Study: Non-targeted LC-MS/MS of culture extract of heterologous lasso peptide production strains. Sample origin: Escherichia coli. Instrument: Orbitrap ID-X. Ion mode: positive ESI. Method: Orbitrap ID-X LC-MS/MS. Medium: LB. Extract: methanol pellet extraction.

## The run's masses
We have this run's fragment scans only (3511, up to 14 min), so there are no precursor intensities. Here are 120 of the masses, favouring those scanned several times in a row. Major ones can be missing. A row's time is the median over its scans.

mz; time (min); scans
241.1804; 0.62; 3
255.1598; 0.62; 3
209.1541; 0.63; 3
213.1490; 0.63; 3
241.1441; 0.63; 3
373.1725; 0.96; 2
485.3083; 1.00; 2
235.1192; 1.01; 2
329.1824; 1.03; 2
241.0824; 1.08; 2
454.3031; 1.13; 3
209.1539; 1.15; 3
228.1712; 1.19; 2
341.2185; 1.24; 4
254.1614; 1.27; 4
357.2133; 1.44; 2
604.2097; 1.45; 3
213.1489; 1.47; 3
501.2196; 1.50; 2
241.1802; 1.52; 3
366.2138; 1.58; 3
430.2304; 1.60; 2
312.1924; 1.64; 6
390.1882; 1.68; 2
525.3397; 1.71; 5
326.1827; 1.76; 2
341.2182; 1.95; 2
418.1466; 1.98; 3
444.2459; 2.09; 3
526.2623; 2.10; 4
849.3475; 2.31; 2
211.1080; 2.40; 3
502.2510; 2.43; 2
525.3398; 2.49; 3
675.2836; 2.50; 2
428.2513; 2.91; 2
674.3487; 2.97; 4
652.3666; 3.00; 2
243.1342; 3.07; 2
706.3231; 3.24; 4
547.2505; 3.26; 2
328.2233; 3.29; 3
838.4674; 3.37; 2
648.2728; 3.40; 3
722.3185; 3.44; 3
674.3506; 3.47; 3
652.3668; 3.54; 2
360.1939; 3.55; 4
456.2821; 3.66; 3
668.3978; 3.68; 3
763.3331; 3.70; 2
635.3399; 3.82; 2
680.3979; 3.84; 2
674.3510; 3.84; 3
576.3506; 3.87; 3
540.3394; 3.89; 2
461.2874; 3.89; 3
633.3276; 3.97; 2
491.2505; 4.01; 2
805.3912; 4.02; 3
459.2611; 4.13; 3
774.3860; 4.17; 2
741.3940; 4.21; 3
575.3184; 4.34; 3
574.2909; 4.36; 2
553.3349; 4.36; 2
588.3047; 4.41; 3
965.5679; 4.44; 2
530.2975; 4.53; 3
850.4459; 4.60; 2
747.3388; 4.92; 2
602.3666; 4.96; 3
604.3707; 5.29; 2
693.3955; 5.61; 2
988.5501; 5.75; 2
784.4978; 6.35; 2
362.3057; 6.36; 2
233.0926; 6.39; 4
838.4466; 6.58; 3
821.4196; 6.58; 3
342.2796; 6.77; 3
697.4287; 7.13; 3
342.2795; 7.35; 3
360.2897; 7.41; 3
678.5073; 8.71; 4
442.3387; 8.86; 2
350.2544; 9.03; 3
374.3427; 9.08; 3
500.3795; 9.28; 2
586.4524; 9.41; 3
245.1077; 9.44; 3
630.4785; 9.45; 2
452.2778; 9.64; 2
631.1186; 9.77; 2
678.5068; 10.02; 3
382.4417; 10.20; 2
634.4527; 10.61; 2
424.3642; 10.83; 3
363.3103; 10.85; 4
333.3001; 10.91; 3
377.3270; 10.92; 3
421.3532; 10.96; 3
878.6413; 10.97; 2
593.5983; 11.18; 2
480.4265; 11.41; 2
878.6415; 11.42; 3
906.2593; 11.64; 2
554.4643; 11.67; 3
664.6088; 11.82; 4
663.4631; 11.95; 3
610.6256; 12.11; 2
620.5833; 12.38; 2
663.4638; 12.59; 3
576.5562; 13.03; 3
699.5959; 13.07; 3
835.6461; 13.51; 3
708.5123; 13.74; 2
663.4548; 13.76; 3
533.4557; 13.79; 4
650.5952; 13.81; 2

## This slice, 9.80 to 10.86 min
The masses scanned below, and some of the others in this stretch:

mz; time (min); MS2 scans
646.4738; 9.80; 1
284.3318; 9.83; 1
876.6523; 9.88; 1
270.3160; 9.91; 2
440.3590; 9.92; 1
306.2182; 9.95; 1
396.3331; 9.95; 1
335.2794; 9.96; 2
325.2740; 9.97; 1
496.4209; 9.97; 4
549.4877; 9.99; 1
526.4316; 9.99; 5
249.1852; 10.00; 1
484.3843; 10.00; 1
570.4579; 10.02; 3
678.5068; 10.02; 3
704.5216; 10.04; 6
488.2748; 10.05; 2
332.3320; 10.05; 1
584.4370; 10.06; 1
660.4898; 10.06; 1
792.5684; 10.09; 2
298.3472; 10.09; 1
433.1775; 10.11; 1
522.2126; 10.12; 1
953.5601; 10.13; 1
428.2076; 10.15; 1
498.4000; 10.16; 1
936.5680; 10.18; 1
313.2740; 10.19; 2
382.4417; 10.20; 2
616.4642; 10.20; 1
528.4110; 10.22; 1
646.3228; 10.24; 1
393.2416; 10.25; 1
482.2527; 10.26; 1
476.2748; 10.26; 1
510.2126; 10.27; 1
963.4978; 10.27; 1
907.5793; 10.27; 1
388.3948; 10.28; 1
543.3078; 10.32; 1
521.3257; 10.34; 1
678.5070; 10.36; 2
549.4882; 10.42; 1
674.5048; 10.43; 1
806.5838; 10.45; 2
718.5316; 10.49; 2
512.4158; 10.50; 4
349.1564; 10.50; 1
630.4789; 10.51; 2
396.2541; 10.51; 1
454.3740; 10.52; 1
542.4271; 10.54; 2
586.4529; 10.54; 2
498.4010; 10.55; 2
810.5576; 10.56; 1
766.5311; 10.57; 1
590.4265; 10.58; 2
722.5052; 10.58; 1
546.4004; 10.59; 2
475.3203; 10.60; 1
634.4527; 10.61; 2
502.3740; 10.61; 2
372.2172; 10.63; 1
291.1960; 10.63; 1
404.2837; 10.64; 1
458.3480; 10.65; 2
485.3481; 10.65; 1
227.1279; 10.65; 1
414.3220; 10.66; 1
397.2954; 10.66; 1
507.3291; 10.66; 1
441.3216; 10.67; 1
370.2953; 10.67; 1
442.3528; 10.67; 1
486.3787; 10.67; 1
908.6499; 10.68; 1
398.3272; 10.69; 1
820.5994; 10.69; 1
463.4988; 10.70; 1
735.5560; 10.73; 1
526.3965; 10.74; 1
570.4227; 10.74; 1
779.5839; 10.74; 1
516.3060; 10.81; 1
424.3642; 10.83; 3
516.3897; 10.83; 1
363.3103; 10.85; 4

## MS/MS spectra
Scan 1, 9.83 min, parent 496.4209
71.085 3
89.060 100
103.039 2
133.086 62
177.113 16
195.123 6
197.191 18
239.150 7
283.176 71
Likely formula C26H54O7 ([M+NH4]+, ion C26H58NO7+). Confidence 0.92. Class: Organooxygen compounds.
Assigned peaks: 195.123: C8H19O5+ | 197.191: C13H25O+ | 239.150: C10H23O6+

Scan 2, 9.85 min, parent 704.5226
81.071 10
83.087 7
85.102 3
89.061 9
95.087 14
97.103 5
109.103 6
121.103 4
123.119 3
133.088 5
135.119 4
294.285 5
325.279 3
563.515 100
The ion is C38H75NO8P+. Confidence 0.91.
Assigned peaks: 563.515: C33H72O4P+

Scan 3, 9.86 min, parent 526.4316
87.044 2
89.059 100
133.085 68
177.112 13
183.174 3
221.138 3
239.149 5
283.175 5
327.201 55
Likely formula C27H56O8 ([M+NH4]+, ion C27H60NO8+). Confidence 0.99.
Ranked candidates for C27H56O8 [M+NH4]+: 0.19 CCCCCCCCCCCCCOCCOCCOCCOCCOCCOCCOCCO | 0.10 CCCCCCCCCCCC(C)OCCOCCOCCOCCOCCOCCOCCO (in silico) | 0.71 none of these
Assigned peaks: 239.149: C10H23O6+ | 283.175: C12H27O7+ | 327.201: C14H31O8+

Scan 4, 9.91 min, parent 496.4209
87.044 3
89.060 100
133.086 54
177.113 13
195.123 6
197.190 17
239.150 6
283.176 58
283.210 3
Likely formula C26H54O7 ([M+NH4]+, ion C26H58NO7+). Confidence 0.92. Class: Organooxygen compounds.
Assigned peaks: 195.123: C8H19O5+ | 197.190: C13H25O+

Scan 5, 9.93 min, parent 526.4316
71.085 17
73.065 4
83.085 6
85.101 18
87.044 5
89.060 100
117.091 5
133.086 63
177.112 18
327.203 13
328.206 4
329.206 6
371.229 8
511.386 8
Likely formula C27H56O8 ([M+NH4]+, ion C27H60NO8+). Confidence 0.95. Class: Organooxygen compounds.
Ranked candidates for C27H56O8 [M+NH4]+: 0.19 CCCCCCCCCCCCCOCCOCCOCCOCCOCCOCCOCCO | 0.10 CCCCCCCCCCCC(C)OCCOCCOCCOCCOCCOCCOCCO (in silico) | 0.71 none of these
Assigned peaks: 71.085: C5H11+ | 83.085: C6H11+ | 85.101: C6H13+ | 87.044: C4H7O2+ | 117.091: C6H13O2+

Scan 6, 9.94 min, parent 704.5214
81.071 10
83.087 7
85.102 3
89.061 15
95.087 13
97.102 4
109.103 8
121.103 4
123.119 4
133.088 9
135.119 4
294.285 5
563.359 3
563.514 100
The ion is C38H75NO8P+. Confidence 0.91.
Assigned peaks: 563.514: C33H72O4P+

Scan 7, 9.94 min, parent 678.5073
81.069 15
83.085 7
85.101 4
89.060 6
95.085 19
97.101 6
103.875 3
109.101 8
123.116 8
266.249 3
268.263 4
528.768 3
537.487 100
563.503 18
phosphatidylethanolamine; PE 31:0; C36H72NO8P; [M+H]+. Sum composition; the individual chains are not resolved.
Assigned peaks: 81.069: C6H9+ | 83.085: C6H11+ | 95.085: C7H11+ | 97.101: C7H13+ | 109.101: C8H13+ | 123.116: C9H15+ | 268.263: C17H34NO+ | 537.487: C34H65O4+

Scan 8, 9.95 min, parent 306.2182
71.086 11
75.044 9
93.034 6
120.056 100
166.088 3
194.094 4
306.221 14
Likely formula C17H27N3O2 ([M+H]+, ion C17H28N3O2+). Confidence 0.97.
Ranked candidates for C17H27N3O2 [M+H]+: 0.15 CCCCC(CC)COCC(O)Cn1nnc2ccccc21 (in silico) | 0.85 none of these
Assigned peaks: 71.086: C5H11+ | 75.044: C3H7O2+ | 93.034: C6H5O+ | 120.056: C6H6N3+ | 306.221: C17H28N3O2+ precursor

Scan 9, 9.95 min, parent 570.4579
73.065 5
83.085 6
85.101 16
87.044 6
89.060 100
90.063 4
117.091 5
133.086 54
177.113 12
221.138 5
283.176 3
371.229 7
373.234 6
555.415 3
Likely formula C29H60O9 ([M+NH4]+, ion C29H64NO9+). Confidence 0.95.
Ranked candidates for C29H60O9 [M+NH4]+: 0.26 CCCCCCCCCCCC(C)OCCOCCOCCOCCOCCOCCOCCOCCO | 0.14 CCCCCCCCCCCCCOCCOCCOCCOCCOCCOCCOCCOCCO | 0.04 CCCCCCCCCCC(CC)OCCOCCOCCOCCOCCOCCOCCOCCO (in silico) | 0.03 CCCCCCC(CCCCCC)OCCOCCOCCOCCOCCOCCOCCOCCO (in silico) | 0.53 none of these
Assigned peaks: 73.065: C4H9O+ | 83.085: C6H11+ | 85.101: C6H13+ | 87.044: C4H7O2+ | 89.060: C4H9O2+ | 117.091: C6H13O2+ | 133.086: C6H13O3+ | 177.113: C8H17O4+ | 221.138: C10H21O5+ | 371.229: C16H35O9+

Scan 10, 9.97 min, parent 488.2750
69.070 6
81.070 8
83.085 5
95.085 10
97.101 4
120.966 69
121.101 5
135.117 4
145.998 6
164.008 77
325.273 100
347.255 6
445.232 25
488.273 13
Likely formula C22H44NO7P ([M+Na]+, ion C22H44NNaO7P+). Confidence 0.98. Class: Glycerophospholipids.
Assigned peaks: 69.070: C5H9+ | 81.070: C6H9+ | 83.085: C6H11+ | 95.085: C7H11+ | 121.101: C9H13+ | 145.998: C2H6NNaO3P+ | 164.008: C2H8NNaO4P+ | 325.273: C20H37O3+ | 347.255: C20H36NaO3+ | 445.232: C20H39NaO7P+ | 488.273: C22H44NNaO7P+ precursor

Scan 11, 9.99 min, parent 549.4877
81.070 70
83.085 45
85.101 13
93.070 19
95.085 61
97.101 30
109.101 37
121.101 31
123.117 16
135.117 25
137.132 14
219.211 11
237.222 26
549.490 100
The ion is C35H65O4+. Confidence 1.00. Class: Glycerolipids.
Assigned peaks: 81.070: C6H9+ | 83.085: C6H11+ | 85.101: C6H13+ | 93.070: C7H9+ | 95.085: C7H11+ | 97.101: C7H13+ | 109.101: C8H13+ | 121.101: C9H13+ | 123.117: C9H15+ | 135.117: C10H15+ | 137.132: C10H17+ | 219.211: C16H27+ | 237.222: C16H29O+ | 549.490: C35H65O4+ precursor

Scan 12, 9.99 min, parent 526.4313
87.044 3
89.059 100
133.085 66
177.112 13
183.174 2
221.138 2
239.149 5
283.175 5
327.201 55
Likely formula C27H56O8 ([M+NH4]+, ion C27H60NO8+). Confidence 0.99.
Ranked candidates for C27H56O8 [M+NH4]+: 0.19 CCCCCCCCCCCCCOCCOCCOCCOCCOCCOCCOCCO | 0.10 CCCCCCCCCCCC(C)OCCOCCOCCOCCOCCOCCOCCO (in silico) | 0.71 none of these
Assigned peaks: 239.149: C10H23O6+ | 283.175: C12H27O7+ | 327.201: C14H31O8+

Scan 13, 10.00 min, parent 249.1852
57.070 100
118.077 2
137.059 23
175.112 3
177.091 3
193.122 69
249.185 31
The ion is C16H25O2+. Confidence 1.00.
Assigned peaks: 57.070: C4H9+ | 137.059: C8H9O2+ | 193.122: C12H17O2+ | 249.185: C16H25O2+ precursor

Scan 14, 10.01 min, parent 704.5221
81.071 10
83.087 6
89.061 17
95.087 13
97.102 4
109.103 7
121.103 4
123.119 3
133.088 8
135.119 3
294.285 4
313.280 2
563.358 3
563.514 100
The ion is C38H75NO8P+. Confidence 0.91. Class: Glycerophospholipids.
Assigned peaks: 563.514: C33H72O4P+

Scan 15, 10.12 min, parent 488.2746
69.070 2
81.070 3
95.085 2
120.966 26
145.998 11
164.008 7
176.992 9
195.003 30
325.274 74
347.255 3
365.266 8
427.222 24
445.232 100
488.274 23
The ion is C22H44NNaO7P+. Confidence 1.00.
Assigned peaks: 145.998: C2H6NNaO3P+ | 164.008: C2H8NNaO4P+ | 176.992: C3H7NaO5P+ | 195.003: C3H9NaO6P+ | 325.274: C20H37O3+ | 365.266: C20H38NaO4+ | 427.222: C20H37NaO6P+ | 445.232: C20H39NaO7P+ | 488.274: C22H44NNaO7P+ precursor

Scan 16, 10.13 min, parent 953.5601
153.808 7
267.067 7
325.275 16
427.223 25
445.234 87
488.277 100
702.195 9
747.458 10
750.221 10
The ion is C44H88N2NaO14P2+. Confidence 0.90.

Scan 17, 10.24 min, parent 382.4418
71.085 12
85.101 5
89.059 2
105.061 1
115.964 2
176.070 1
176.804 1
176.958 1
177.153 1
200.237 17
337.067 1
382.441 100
The ion is C26H56N+. Confidence 1.00.
Assigned peaks: 71.085: C5H11+ | 85.101: C6H13+ | 200.237: C13H30N+ | 382.441: C26H56N+ precursor

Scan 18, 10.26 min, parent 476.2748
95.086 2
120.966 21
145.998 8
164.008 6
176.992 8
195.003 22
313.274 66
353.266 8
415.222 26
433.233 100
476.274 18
C21H44NO7P, seen as [M+Na]+: LPE 16:0.
Assigned peaks: 145.998: C2H6NNaO3P+ | 164.008: C2H8NNaO4P+ | 176.992: C3H7NaO5P+ | 195.003: C3H9NaO6P+ | 313.274: C19H37O3+ | 353.266: C19H38NaO4+ | 415.222: C19H37NaO6P+ | 433.233: C19H39NaO7P+ | 476.274: C21H44NNaO7P+ precursor

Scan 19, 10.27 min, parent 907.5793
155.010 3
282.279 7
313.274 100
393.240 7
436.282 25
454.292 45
Comes out with scan 18, and the two masses fit one molecule, C21H44NO7P, as [M+Na]+ there and [2M+H]+ here. That would make the ion C42H89N2O14P2+.
Assigned peaks: 282.279: C18H36NO+ | 313.274: C19H37O3+ | 393.240: C19H38O6P+ | 436.282: C21H43NO6P+ | 454.292: C21H45NO7P+

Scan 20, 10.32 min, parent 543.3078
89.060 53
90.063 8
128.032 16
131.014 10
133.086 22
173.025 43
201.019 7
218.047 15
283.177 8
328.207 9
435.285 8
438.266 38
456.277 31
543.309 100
Likely formula C25H48N2O7S ([M+Na]+, ion C25H48N2NaO7S+). Another ion of the same compound would help confirm this. Confidence 0.82.
Assigned peaks: 128.032: C3H7NNaO3+ | 131.014: C3H8NaO2S+ | 173.025: C5H10NaO3S+ | 201.019: C6H10NaO4S+ | 435.285: C24H39N2O5+ | 456.277: C24H42NO5S+ | 543.309: C25H48N2NaO7S+ precursor

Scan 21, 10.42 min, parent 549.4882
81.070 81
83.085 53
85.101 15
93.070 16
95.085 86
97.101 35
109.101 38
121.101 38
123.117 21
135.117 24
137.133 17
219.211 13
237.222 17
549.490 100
The ion is C35H65O4+. Confidence 1.00.
Assigned peaks: 81.070: C6H9+ | 83.085: C6H11+ | 85.101: C6H13+ | 93.070: C7H9+ | 95.085: C7H11+ | 97.101: C7H13+ | 109.101: C8H13+ | 121.101: C9H13+ | 123.117: C9H15+ | 135.117: C10H15+ | 137.133: C10H17+ | 219.211: C16H27+ | 237.222: C16H29O+ | 549.490: C35H65O4+ precursor

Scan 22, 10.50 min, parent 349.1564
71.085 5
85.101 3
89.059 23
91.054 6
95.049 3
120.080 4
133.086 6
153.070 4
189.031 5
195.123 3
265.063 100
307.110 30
Likely formula C19H25O4P ([M+H]+, ion C19H26O4P+). Confidence 0.98.
Ranked candidates for C19H25O4P [M+H]+: 0.18 methyl bis(2-propan-2-ylphenyl) phosphate, COP(=O)(Oc1ccccc1C(C)C)Oc1ccccc1C(C)C | 0.03 COP(=O)(Oc1ccc(C(C)C)cc1)Oc1ccc(C(C)C)cc1 (in silico) | 0.79 none of these
Assigned peaks: 71.085: C5H11+ | 91.054: C7H7+ | 189.031: C7H10O4P+ | 265.063: C13H14O4P+ | 307.110: C16H20O4P+

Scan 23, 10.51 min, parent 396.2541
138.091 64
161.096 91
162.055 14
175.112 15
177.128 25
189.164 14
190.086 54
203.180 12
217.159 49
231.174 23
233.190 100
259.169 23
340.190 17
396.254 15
Likely formula C25H33NO3 ([M+H]+, ion C25H34NO3+). Confidence 0.85.
Assigned peaks: 138.091: C8H12NO+ | 161.096: C11H13O+ | 162.055: C9H8NO2+ | 175.112: C12H15O+ | 177.128: C12H17O+ | 189.164: C14H21+ | 190.086: C11H12NO2+ | 203.180: C15H23+ | 217.159: C15H21O+ | 231.174: C16H23O+ | 233.190: C16H25O+ | 259.169: C17H23O2+ | 340.190: C21H26NO3+ | 396.254: C25H34NO3+ precursor

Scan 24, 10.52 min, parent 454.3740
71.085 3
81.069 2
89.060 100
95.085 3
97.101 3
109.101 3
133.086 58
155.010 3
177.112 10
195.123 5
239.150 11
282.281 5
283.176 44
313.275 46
Likely formula C23H48O7 ([M+NH4]+, ion C23H52NO7+). Confidence 0.95.
Ranked candidates for C23H48O7 [M+NH4]+: 0.13 CCCCCCCCCCCOCCOCCOCCOCCOCCOCCO | 0.11 CCCCCCCCCC(C)OCCOCCOCCOCCOCCOCCO (in silico) | 0.03 CCCCCCC(CCCC)OCCOCCOCCOCCOCCOCCO | 0.03 CCCCCCCCC(CC)OCCOCCOCCOCCOCCOCCO (in silico) | 0.70 none of these
Assigned peaks: 89.060: C4H9O2+ | 133.086: C6H13O3+ | 177.112: C8H17O4+ | 195.123: C8H19O5+ | 239.150: C10H23O6+

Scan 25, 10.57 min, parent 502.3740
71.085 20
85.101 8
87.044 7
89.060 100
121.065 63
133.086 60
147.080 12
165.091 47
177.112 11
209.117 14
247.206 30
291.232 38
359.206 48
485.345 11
The ion is C27H52NO7+. Confidence 1.00.
Assigned peaks: 71.085: C5H11+ | 85.101: C6H13+ | 87.044: C4H7O2+ | 121.065: C8H9O+ | 147.080: C10H11O+ | 165.091: C10H13O2+ | 209.117: C12H17O3+ | 247.206: C17H27O+ | 359.206: C18H31O7+ | 485.345: C27H49O7+

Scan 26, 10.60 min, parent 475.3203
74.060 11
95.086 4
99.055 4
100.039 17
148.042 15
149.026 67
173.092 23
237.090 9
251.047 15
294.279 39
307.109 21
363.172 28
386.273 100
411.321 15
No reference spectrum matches. Formula candidates: C24H47N2O5S+ 0.30. Small ions: 173.092 C7H13N2O3+, 100.039 C4H6NO2+, 74.060 C3H8NO+.

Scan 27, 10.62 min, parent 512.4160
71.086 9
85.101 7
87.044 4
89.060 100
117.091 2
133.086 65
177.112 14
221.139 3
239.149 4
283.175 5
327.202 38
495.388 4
Level 3: related to the [M+NH4]+ ion of Polidocanol, CCCCCCCCCCCCOCCOCCOCCOCCOCCOCCOCCOCCOCCO, with -C4H8O2 (-88.0524 Da). So [M+NH4]+ of C26H54O8. The scaffold is a hypothesis.
Assigned peaks: 71.086: C5H11+ | 85.101: C6H13+ | 87.044: C4H7O2+ | 89.060: C4H9O2+ | 117.091: C6H13O2+ | 133.086: C6H13O3+ | 177.112: C8H17O4+ | 221.139: C10H21O5+ | 239.149: C10H23O6+ | 283.175: C12H27O7+ | 327.202: C14H31O8+ | 495.388: C26H55O8+

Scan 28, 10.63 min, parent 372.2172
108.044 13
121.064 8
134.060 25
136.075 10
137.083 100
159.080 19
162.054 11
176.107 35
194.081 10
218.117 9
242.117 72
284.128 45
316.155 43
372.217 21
The ion is C22H30NO4+. Confidence 1.00.
Assigned peaks: 108.044: C6H6NO+ | 121.064: C8H9O+ | 134.060: C8H8NO+ | 136.075: C8H10NO+ | 137.083: C8H11NO+• | 159.080: C11H11O+ | 162.054: C9H8NO2+ | 176.107: C11H14NO+ | 194.081: C10H12NO3+ | 218.117: C13H16NO2+ | 242.117: C15H16NO2+ | 284.128: C17H18NO3+ | 316.155: C18H22NO4+ | 372.217: C22H30NO4+ precursor

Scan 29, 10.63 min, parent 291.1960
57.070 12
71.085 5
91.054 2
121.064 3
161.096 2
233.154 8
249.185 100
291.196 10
The ion is C18H27O3+. Confidence 1.00.
Assigned peaks: 57.070: C4H9+ | 71.085: C5H11+ | 233.154: C15H21O2+ | 249.185: C16H25O2+ | 291.196: C18H27O3+ precursor

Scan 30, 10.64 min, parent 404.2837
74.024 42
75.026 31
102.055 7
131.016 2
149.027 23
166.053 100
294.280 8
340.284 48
Likely formula C21H41NO4S ([M+H]+, ion C21H42NO4S+). Confidence 0.99. Class: Carboxylic acids and derivatives.
Ranked candidates for C21H41NO4S [M+H]+: 0.16 2-(hexadecanoylamino)-4-methylsulfinylbutanoic acid, CCCCCCCCCCCCCCCC(=O)NC(CCS(C)=O)C(=O)O (in silico) | 0.84 none of these
Assigned peaks: 74.024: C2H4NO2+ | 75.026: C3H7S+ | 102.055: C4H8NO2+ | 149.027: C5H9O3S+ | 166.053: C5H12NO3S+ | 294.280: C19H36NO+ | 340.284: C20H38NO3+

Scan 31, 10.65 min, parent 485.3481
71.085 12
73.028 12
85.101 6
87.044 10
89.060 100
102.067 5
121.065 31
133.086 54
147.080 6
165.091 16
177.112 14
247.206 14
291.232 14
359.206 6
Tentatively CCCCCCCCCc1ccc(OCCOCCOCCOCCOCCOCCO)cc1 or a related isomer (C27H48O7, [M+H]+). Confidence 0.53. Class: Phenol ethers.
Ranked candidates for C27H48O7 [M+H]+: 0.32 CCCCCCCCCc1ccc(OCCOCCOCCOCCOCCOCCO)cc1 | 0.12 CCCCCCC(C)(C)c1ccc(OCCOCCOCCOCCOCCOCCO)cc1 | 0.04 CCC(C)CCC(CC)c1ccc(OCCOCCOCCOCCOCCOCCO)cc1 | 0.52 none of these
Assigned peaks: 71.085: C5H11+ | 73.028: C3H5O2+ | 85.101: C6H13+ | 87.044: C4H7O2+ | 121.065: C8H9O+ | 147.080: C10H11O+ | 165.091: C10H13O2+ | 247.206: C17H27O+ | 291.232: C19H31O2+ | 359.206: C18H31O7+

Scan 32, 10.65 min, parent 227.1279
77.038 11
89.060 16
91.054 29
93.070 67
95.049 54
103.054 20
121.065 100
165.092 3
The ion is C12H19O4+. Confidence 1.00.
Assigned peaks: 77.038: C6H5+ | 89.060: C4H9O2+ | 91.054: C7H7+ | 93.070: C7H9+ | 95.049: C6H7O+ | 103.054: C8H7+ | 121.065: C8H9O+

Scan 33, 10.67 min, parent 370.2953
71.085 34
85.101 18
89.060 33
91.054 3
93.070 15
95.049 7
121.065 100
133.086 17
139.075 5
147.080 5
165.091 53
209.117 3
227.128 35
Likely formula C21H36O4 ([M+NH4]+, ion C21H40NO4+). Confidence 0.98.
Ranked candidates for C21H36O4 [M+NH4]+: 0.29 CCCCCCC(C)(C)c1ccc(OCCOCCOCCO)cc1 | 0.71 none of these
Assigned peaks: 71.085: C5H11+ | 85.101: C6H13+ | 93.070: C7H9+ | 95.049: C6H7O+ | 121.065: C8H9O+ | 139.075: C8H11O2+ | 147.080: C10H11O+ | 165.091: C10H13O2+ | 227.128: C12H19O4+

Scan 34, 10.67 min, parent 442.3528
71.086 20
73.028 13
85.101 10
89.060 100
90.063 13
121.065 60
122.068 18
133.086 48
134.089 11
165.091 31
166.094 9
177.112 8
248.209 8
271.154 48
The ion is C25H48NO5+. Confidence 0.96.
Assigned peaks: 71.086: C5H11+ | 73.028: C3H5O2+ | 85.101: C6H13+ | 121.065: C8H9O+ | 165.091: C10H13O2+ | 271.154: C14H23O5+

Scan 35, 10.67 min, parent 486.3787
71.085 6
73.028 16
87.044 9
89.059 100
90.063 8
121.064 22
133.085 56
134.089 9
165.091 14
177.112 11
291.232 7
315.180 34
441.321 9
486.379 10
Likely formula C27H48O6 ([M+NH4]+, ion C27H52NO6+). Confidence 0.91.
Assigned peaks: 71.085: C5H11+ | 73.028: C3H5O2+ | 87.044: C4H7O2+ | 121.064: C8H9O+ | 165.091: C10H13O2+ | 315.180: C16H27O6+ | 441.321: C25H45O6+ | 486.379: C27H52NO6+ precursor

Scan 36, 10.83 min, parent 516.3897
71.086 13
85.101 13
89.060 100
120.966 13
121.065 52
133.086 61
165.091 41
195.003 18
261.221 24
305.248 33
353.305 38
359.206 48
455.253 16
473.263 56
Tentatively CCCCCCCCCCc1ccc(OCCOCCOCCOCCOCCOCCO)cc1 or a related isomer (C28H50O7, [M+NH4]+). Confidence 0.52.
Ranked candidates for C28H50O7 [M+NH4]+: 0.30 CCCCCCCCCCc1ccc(OCCOCCOCCOCCOCCOCCO)cc1 | 0.03 CCCCCCCC(C)(C)c1ccc(OCCOCCOCCOCCOCCOCCO)cc1 (in silico) | 0.67 none of these
Assigned peaks: 71.086: C5H11+ | 85.101: C6H13+ | 121.065: C8H9O+ | 165.091: C10H13O2+ | 261.221: C18H29O+ | 353.305: C22H41O3+ | 359.206: C18H31O7+

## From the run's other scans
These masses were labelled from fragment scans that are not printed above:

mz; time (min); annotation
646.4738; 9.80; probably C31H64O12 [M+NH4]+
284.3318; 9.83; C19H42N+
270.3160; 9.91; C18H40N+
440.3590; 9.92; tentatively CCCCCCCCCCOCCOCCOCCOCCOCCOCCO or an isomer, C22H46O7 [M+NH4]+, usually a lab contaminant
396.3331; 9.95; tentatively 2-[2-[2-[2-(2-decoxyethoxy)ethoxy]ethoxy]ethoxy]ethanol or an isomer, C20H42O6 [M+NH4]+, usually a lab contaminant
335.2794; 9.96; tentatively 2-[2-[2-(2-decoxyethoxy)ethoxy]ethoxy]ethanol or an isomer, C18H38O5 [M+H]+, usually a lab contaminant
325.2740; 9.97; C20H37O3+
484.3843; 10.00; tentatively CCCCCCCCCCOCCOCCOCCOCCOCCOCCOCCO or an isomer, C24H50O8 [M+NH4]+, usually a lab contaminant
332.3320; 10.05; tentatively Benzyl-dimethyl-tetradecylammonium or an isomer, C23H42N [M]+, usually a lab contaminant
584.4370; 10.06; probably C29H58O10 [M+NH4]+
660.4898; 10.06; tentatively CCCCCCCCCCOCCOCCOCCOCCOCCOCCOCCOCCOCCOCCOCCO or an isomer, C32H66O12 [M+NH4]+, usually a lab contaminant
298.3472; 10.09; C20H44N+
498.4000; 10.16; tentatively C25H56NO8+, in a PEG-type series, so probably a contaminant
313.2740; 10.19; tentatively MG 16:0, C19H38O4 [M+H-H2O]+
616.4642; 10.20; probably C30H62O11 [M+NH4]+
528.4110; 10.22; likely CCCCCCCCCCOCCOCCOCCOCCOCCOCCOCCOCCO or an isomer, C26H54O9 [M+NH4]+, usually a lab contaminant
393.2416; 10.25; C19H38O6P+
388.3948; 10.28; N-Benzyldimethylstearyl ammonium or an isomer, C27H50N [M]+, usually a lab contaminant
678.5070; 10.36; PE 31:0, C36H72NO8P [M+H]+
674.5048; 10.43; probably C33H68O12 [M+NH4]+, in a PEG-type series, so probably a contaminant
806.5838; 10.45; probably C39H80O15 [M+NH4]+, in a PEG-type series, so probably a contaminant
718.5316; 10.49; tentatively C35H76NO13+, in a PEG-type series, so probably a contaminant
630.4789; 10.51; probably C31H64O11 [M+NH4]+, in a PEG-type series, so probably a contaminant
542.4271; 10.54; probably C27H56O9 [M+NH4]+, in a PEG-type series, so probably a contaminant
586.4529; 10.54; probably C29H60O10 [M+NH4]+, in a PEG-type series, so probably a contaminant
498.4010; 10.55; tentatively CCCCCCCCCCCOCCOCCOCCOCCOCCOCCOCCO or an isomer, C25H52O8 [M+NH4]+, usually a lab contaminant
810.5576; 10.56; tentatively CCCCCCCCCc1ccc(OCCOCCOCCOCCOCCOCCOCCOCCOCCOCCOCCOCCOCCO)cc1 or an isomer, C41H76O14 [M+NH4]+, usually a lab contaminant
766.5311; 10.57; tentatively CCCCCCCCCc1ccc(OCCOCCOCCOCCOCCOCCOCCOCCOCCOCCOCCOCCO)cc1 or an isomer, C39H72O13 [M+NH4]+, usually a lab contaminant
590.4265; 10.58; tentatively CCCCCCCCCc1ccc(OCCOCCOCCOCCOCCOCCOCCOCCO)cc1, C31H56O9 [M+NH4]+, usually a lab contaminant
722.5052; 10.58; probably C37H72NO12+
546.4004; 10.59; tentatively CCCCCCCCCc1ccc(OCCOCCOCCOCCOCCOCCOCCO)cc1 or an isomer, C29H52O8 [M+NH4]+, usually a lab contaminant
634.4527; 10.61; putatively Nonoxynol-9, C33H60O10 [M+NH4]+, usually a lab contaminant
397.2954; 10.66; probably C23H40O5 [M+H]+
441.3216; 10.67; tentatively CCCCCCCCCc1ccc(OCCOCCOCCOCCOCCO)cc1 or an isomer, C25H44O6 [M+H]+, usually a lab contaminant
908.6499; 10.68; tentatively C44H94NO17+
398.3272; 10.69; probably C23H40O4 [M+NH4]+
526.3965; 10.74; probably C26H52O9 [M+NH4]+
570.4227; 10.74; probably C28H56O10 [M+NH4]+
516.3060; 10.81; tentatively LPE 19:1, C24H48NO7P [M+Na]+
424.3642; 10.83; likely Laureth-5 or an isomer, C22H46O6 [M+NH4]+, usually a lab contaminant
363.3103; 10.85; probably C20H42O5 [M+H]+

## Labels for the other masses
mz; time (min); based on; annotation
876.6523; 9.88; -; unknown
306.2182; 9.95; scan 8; probably C17H27N3O2 [M+H]+
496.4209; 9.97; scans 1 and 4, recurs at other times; probably C26H54O7 [M+NH4]+ (perhaps background, or a peak's tail)
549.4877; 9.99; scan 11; C35H65O4+
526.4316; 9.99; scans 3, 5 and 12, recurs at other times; probably C27H56O8 [M+NH4]+ (perhaps background, or a peak's tail)
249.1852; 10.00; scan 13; C16H25O2+
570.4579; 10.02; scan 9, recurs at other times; probably C29H60O9 [M+NH4]+ (perhaps background, or a peak's tail)
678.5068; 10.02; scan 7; PE 31:0, C36H72NO8P [M+H]+
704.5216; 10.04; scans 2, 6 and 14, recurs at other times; C38H75NO8P+ (perhaps background, or a peak's tail)
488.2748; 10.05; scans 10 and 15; probably C22H44NO7P [M+Na]+
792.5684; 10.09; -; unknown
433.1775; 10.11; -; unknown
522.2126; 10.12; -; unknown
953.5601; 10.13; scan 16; C44H88N2NaO14P2+
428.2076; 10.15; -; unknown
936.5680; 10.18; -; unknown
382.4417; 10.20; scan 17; C26H56N+
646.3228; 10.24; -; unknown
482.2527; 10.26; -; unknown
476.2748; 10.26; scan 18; putatively LPE 16:0, C21H44NO7P [M+Na]+
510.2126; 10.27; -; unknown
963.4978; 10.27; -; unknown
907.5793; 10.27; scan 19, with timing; probably [2M+H]+ of the molecule that gives 476.2748 (putatively LPE 16:0)
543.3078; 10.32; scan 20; probably C25H48N2O7S [M+Na]+
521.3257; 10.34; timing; probably [M+H]+ of the molecule that gives 543.3078 (C25H48N2O7S)
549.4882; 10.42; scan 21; C35H65O4+
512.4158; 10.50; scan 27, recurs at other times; probably C26H54O8 [M+NH4]+ (perhaps background, or a peak's tail)
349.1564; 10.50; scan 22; probably C19H25O4P [M+H]+
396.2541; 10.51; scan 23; probably C25H33NO3 [M+H]+
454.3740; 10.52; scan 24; probably C23H48O7 [M+NH4]+, in a PEG-type series, so probably a contaminant
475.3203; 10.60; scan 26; unknown
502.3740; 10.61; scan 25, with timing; probably [M+NH4]+ of the molecule that gives 485.3481 (tentatively CCCCCCCCCc1ccc(OCCOCCOCCOCCOCCOCCO)cc1 or an isomer), usually a lab contaminant
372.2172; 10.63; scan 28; C22H30NO4+
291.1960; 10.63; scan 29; C18H27O3+
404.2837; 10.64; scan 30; probably C21H41NO4S [M+H]+
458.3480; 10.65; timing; probably [M+NH4]+ of the molecule that gives 441.3216 (tentatively CCCCCCCCCc1ccc(OCCOCCOCCOCCOCCO)cc1 or an isomer), usually a lab contaminant
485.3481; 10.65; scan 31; tentatively CCCCCCCCCc1ccc(OCCOCCOCCOCCOCCOCCO)cc1 or an isomer, C27H48O7 [M+H]+, usually a lab contaminant
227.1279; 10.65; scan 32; C12H19O4+
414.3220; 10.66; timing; probably [M+NH4]+ of the molecule that gives 397.2954 (C23H40O5)
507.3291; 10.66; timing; probably [M+Na]+ of the molecule that gives 485.3481 (tentatively CCCCCCCCCc1ccc(OCCOCCOCCOCCOCCOCCO)cc1 or an isomer), usually a lab contaminant
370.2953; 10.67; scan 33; probably C21H36O4 [M+NH4]+, in a PEG-type series, so probably a contaminant
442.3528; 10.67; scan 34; C25H48NO5+
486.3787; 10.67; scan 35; probably C27H48O6 [M+NH4]+
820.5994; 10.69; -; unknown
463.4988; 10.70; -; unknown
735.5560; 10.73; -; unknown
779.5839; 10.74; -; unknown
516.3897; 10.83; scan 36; tentatively CCCCCCCCCCc1ccc(OCCOCCOCCOCCOCCOCCO)cc1 or an isomer, C28H50O7 [M+NH4]+, usually a lab contaminant

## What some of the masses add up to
- At 10.26 min, 2 masses probably come from one molecule, putatively LPE 16:0 (C21H44NO7P): 476.2748 [M+Na]+ and 907.5793 [2M+H]+.
- At 10.32 min, 2 masses probably come from one molecule, C25H48N2O7S: 543.3078 [M+Na]+ and 521.3257 [M+H]+.
- At 10.65 min, 3 masses probably come from one molecule, tentatively CCCCCCCCCc1ccc(OCCOCCOCCOCCOCCOCCO)cc1 or an isomer (C27H48O7), usually a lab contaminant: 485.3481 [M+H]+, 507.3291 [M+Na]+ and 502.3740 [M+NH4]+.
- At 10.66 min, 2 masses probably come from one molecule, C23H40O5: 397.2954 [M+H]+ and 414.3220 [M+NH4]+.
- At 10.67 min, 2 masses probably come from one molecule, tentatively CCCCCCCCCc1ccc(OCCOCCOCCOCCOCCO)cc1 or an isomer (C25H44O6), usually a lab contaminant: 441.3216 [M+H]+ and 458.3480 [M+NH4]+.